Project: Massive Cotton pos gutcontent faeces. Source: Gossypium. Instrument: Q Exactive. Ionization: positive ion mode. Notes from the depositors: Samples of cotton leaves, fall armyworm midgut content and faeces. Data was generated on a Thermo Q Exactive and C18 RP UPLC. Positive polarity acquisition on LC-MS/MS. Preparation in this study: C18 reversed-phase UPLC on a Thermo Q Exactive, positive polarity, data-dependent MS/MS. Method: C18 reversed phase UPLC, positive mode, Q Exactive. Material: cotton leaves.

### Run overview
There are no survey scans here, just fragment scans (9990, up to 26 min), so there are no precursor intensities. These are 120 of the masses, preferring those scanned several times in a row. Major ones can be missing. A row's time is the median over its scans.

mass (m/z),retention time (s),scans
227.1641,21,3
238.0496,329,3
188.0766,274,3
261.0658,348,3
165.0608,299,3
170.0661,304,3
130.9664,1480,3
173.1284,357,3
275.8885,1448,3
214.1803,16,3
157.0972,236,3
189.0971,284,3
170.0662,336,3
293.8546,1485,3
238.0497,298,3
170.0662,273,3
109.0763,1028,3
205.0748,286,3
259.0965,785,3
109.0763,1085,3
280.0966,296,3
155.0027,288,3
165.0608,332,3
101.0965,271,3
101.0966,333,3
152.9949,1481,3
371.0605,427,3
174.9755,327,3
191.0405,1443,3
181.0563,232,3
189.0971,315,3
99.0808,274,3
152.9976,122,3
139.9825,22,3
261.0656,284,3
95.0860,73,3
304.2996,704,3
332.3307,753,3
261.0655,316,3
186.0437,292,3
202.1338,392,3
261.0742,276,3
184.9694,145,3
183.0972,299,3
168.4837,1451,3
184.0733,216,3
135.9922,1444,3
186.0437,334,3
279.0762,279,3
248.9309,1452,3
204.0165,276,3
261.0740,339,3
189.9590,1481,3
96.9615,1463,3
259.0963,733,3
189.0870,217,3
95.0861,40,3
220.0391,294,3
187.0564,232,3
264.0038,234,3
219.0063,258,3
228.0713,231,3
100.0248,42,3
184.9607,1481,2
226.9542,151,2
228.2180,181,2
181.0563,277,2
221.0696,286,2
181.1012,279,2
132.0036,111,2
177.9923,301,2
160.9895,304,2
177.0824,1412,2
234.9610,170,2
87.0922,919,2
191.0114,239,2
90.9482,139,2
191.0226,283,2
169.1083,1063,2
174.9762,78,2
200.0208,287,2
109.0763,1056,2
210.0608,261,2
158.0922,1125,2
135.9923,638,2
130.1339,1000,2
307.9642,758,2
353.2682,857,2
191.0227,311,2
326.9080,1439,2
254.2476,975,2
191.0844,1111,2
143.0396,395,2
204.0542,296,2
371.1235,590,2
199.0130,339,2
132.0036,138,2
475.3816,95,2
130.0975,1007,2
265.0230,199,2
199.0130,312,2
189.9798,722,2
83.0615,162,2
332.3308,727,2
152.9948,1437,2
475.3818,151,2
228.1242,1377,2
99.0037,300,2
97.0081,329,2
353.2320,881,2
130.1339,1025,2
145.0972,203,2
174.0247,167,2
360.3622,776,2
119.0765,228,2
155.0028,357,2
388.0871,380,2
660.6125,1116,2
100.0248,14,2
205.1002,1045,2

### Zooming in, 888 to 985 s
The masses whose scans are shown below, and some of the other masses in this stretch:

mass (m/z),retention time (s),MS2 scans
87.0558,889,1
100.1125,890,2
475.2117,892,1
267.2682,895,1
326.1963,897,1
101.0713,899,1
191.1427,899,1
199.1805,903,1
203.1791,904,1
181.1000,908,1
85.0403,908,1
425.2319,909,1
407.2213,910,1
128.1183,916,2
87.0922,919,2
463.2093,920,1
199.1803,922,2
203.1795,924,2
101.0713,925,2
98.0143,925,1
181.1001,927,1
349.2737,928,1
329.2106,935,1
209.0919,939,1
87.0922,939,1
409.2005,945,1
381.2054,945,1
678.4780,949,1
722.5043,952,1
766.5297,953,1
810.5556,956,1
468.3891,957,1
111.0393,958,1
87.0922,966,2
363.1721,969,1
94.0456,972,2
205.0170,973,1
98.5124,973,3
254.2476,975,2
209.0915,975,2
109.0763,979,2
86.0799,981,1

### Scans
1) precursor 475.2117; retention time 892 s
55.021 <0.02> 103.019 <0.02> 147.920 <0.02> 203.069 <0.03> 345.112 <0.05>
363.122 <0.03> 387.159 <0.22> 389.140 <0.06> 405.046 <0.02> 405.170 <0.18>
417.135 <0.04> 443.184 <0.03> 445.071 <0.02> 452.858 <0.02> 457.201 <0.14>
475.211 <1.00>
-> Tentative formulas, best first: C29H31O6+ 0.93. Assuming C29H31O6+: assigned ions: 457.201 C29H29O5+, 417.135 C25H21O6+, 405.170 C25H25O5+, 389.140 C24H21O5+, 387.159 C25H23O4+, 345.112 C22H17O4+. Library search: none.

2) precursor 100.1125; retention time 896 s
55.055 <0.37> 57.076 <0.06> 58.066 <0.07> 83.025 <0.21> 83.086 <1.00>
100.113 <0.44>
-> Ion formula C6H14N+; adduct and structure open. (p = 0.92). Likely class: Organonitrogen compounds.
Peak formulas, by exact mass:
55.055 C4H7+
58.066 C3H8N+
83.086 C6H11+
100.113 precursor

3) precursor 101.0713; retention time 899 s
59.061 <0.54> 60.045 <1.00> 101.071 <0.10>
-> Ion formula C4H9N2O+; adduct and structure open. (p = 0.95).
Peak formulas, by exact mass:
59.061 C2H7N2+
60.045 C2H6NO+
101.071 precursor

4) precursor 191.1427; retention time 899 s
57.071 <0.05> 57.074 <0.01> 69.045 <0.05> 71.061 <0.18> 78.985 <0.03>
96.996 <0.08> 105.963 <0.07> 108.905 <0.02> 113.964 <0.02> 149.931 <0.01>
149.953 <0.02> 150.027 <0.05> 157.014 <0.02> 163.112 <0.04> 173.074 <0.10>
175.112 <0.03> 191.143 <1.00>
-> Tentative composition C13H19O+. This spectrum alone may not be enough to confirm it.

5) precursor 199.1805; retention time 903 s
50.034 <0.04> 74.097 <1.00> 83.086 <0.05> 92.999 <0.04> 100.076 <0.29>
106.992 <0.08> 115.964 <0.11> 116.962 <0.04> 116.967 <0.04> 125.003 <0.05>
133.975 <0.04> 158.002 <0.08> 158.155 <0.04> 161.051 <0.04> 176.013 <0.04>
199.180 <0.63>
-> Ion C11H23N2O+, likely [M+H]+ of C11H22N2O; structure open. (p = 0.91). Likely class: Organic carbonic acids and derivatives.
Structure candidates for C11H22N2O [M+H]+, most likely first:
3-cyclohexyl-1,1-diethylurea, CCN(CC)C(=O)NC1CCCCC1 (19%)
something else (81%)
Peak formulas, by exact mass:
74.097 C4H12N+
83.086 C6H11+
100.076 C5H10NO+
158.155 C9H20NO+
199.180 precursor

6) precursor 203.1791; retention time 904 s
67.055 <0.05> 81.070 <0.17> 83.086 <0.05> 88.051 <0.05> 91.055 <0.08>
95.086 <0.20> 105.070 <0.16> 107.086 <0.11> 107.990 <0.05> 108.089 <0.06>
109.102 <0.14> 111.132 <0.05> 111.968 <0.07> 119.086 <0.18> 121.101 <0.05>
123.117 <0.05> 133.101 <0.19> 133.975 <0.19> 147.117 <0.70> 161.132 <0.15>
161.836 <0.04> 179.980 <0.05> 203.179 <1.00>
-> Ion formula C15H23+; adduct and structure open. (p = 1.00).
Peak formulas, by exact mass:
67.055 C5H7+
81.070 C6H9+
83.086 C6H11+
91.055 C7H7+
95.086 C7H11+
105.070 C8H9+
107.086 C8H11+
109.102 C8H13+
119.086 C9H11+
121.101 C9H13+
123.117 C9H15+
133.101 C10H13+
147.117 C11H15+
161.132 C12H17+
203.179 precursor

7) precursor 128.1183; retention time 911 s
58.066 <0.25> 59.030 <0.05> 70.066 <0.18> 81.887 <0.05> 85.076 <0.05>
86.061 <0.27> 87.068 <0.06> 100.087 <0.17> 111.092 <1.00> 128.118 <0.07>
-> Ion formula C6H14N3+; adduct and structure open. (p = 1.00).
Structure candidates for C6H13N3 [M+H]+, most likely first:
3-(3-aminopropylamino)propanenitrile, N#CCCNCCCN (10%)
(2-methyl-1,4,5,6-tetrahydropyrimidin-6-yl)methanamine, CC1=NCCC(CN)N1 (6%)
something else (84%)
Peak formulas, by exact mass:
58.066 C3H8N+
70.066 C4H8N+
85.076 C4H9N2+
100.087 C4H10N3+
111.092 C6H11N2+
128.118 precursor

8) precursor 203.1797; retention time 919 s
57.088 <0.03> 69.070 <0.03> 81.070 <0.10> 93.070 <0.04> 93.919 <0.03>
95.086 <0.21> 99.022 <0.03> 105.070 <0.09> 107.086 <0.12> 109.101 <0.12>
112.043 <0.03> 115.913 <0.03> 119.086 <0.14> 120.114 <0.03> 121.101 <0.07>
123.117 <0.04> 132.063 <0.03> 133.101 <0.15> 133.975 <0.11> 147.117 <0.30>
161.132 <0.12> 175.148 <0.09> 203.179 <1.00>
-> Ion formula C15H23+; adduct and structure open. (p = 1.00).
Peak formulas, by exact mass:
69.070 C5H9+
81.070 C6H9+
93.070 C7H9+
95.086 C7H11+
105.070 C8H9+
107.086 C8H11+
109.101 C8H13+
119.086 C9H11+
121.101 C9H13+
123.117 C9H15+
133.101 C10H13+
147.117 C11H15+
161.132 C12H17+
175.148 C13H19+
203.179 precursor

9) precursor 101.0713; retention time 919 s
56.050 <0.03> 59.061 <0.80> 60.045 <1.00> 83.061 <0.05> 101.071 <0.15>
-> Ion formula C4H9N2O+; adduct and structure open. (p = 0.95).
Peak formulas, by exact mass:
59.061 C2H7N2+
60.045 C2H6NO+
83.061 C4H7N2+
101.071 precursor

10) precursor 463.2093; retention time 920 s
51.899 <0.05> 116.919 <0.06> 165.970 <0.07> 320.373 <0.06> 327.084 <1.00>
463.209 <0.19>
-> Tentative composition C26H32NaO6+. (p = 0.87).
Peak formulas, by exact mass:
327.084 C16H16NaO6+
463.209 precursor

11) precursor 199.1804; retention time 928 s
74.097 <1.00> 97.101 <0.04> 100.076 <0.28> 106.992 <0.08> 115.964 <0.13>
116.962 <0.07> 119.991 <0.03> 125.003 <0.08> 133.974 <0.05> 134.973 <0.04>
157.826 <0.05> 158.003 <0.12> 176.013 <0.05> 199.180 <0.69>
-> Ion C11H23N2O+, likely [M+H]+ of C11H22N2O; structure open. (p = 0.94).
Structure candidates for C11H22N2O [M+H]+, most likely first:
3-cyclohexyl-1,1-diethylurea, CCN(CC)C(=O)NC1CCCCC1 (31%)
something else (69%)
Peak formulas, by exact mass:
74.097 C4H12N+
100.076 C5H10NO+
199.180 precursor

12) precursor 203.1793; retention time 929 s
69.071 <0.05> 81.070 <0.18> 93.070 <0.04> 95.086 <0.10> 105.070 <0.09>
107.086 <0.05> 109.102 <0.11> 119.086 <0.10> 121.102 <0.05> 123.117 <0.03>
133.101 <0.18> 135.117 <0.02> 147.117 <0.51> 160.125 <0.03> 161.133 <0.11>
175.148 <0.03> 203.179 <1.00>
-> Ion formula C15H23+; adduct and structure open. (p = 1.00).
Peak formulas, by exact mass:
69.071 C5H9+
81.070 C6H9+
93.070 C7H9+
95.086 C7H11+
105.070 C8H9+
107.086 C8H11+
109.102 C8H13+
119.086 C9H11+
121.102 C9H13+
123.117 C9H15+
133.101 C10H13+
135.117 C10H15+
147.117 C11H15+
161.133 C12H17+
175.148 C13H19+
203.179 precursor

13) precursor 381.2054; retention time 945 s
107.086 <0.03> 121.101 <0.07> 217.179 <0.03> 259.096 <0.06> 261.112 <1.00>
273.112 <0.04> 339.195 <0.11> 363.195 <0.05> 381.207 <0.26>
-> Losses from the precursor: C2H2O to 339.195. By mass alone: 121.101 C9H13+. Tentative formulas, best first: C19H30ClN4O2+ 0.15. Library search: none.

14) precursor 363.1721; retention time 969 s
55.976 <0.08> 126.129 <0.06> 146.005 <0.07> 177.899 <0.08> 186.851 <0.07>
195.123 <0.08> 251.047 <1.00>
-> Tentatively 2-Ethylhexyl diphenyl phosphate, CCCCC(CC)COP(=O)(Oc1ccccc1)Oc1ccccc1 (C20H27O4P, [M+H]+). (p = 0.66). Likely class: Organic phosphoric acids and derivatives.
Structure candidates for C20H27O4P [M+H]+, most likely first:
2-Ethylhexyl diphenyl phosphate, CCCCC(CC)COP(=O)(Oc1ccccc1)Oc1ccccc1 (66%)
something else (34%)
Peak formulas, by exact mass:
251.047 C12H12O4P+

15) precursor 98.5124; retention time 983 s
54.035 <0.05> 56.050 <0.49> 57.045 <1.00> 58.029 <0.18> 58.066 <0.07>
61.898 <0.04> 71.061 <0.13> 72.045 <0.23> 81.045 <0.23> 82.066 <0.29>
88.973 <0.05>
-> No formula scored well. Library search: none.

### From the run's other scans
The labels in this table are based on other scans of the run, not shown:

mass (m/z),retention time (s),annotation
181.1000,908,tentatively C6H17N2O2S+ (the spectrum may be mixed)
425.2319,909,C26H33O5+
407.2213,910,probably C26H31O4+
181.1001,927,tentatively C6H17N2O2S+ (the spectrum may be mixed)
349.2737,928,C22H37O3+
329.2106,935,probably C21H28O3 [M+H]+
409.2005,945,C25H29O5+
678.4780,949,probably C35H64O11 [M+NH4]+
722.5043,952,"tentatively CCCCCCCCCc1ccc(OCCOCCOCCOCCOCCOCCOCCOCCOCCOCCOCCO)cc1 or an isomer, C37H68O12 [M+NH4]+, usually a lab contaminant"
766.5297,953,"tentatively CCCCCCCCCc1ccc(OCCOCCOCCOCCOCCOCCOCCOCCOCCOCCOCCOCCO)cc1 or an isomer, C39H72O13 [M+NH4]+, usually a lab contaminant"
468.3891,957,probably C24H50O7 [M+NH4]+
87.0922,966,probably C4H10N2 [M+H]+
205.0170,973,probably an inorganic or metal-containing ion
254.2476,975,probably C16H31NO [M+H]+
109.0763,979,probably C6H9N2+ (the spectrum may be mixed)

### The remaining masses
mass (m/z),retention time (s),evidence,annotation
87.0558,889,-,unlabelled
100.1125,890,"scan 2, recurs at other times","C6H14N+ (perhaps background, or a peak's tail)"
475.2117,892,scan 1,unlabelled
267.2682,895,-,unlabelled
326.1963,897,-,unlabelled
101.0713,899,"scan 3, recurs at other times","C4H9N2O+ (perhaps background, or a peak's tail)"
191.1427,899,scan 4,tentatively C13H19O+
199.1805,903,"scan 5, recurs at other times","probably C11H22N2O [M+H]+ (perhaps background, or a peak's tail)"
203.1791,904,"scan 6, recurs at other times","C15H23+ (perhaps background, or a peak's tail)"
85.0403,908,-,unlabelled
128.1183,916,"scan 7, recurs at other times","C6H14N3+ (perhaps background, or a peak's tail)"
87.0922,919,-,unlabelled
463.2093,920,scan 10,tentatively C26H32NaO6+
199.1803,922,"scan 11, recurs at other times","probably C11H22N2O [M+H]+ (perhaps background, or a peak's tail)"
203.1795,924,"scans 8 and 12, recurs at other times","C15H23+ (perhaps background, or a peak's tail)"
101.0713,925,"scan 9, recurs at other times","C4H9N2O+ (perhaps background, or a peak's tail)"
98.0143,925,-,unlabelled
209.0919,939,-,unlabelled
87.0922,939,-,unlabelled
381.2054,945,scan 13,unlabelled
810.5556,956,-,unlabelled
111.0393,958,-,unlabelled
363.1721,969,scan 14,"tentatively 2-Ethylhexyl diphenyl phosphate, C20H27O4P [M+H]+, usually a lab contaminant"
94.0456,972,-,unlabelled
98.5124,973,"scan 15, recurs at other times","unlabelled (perhaps background, or a peak's tail)"
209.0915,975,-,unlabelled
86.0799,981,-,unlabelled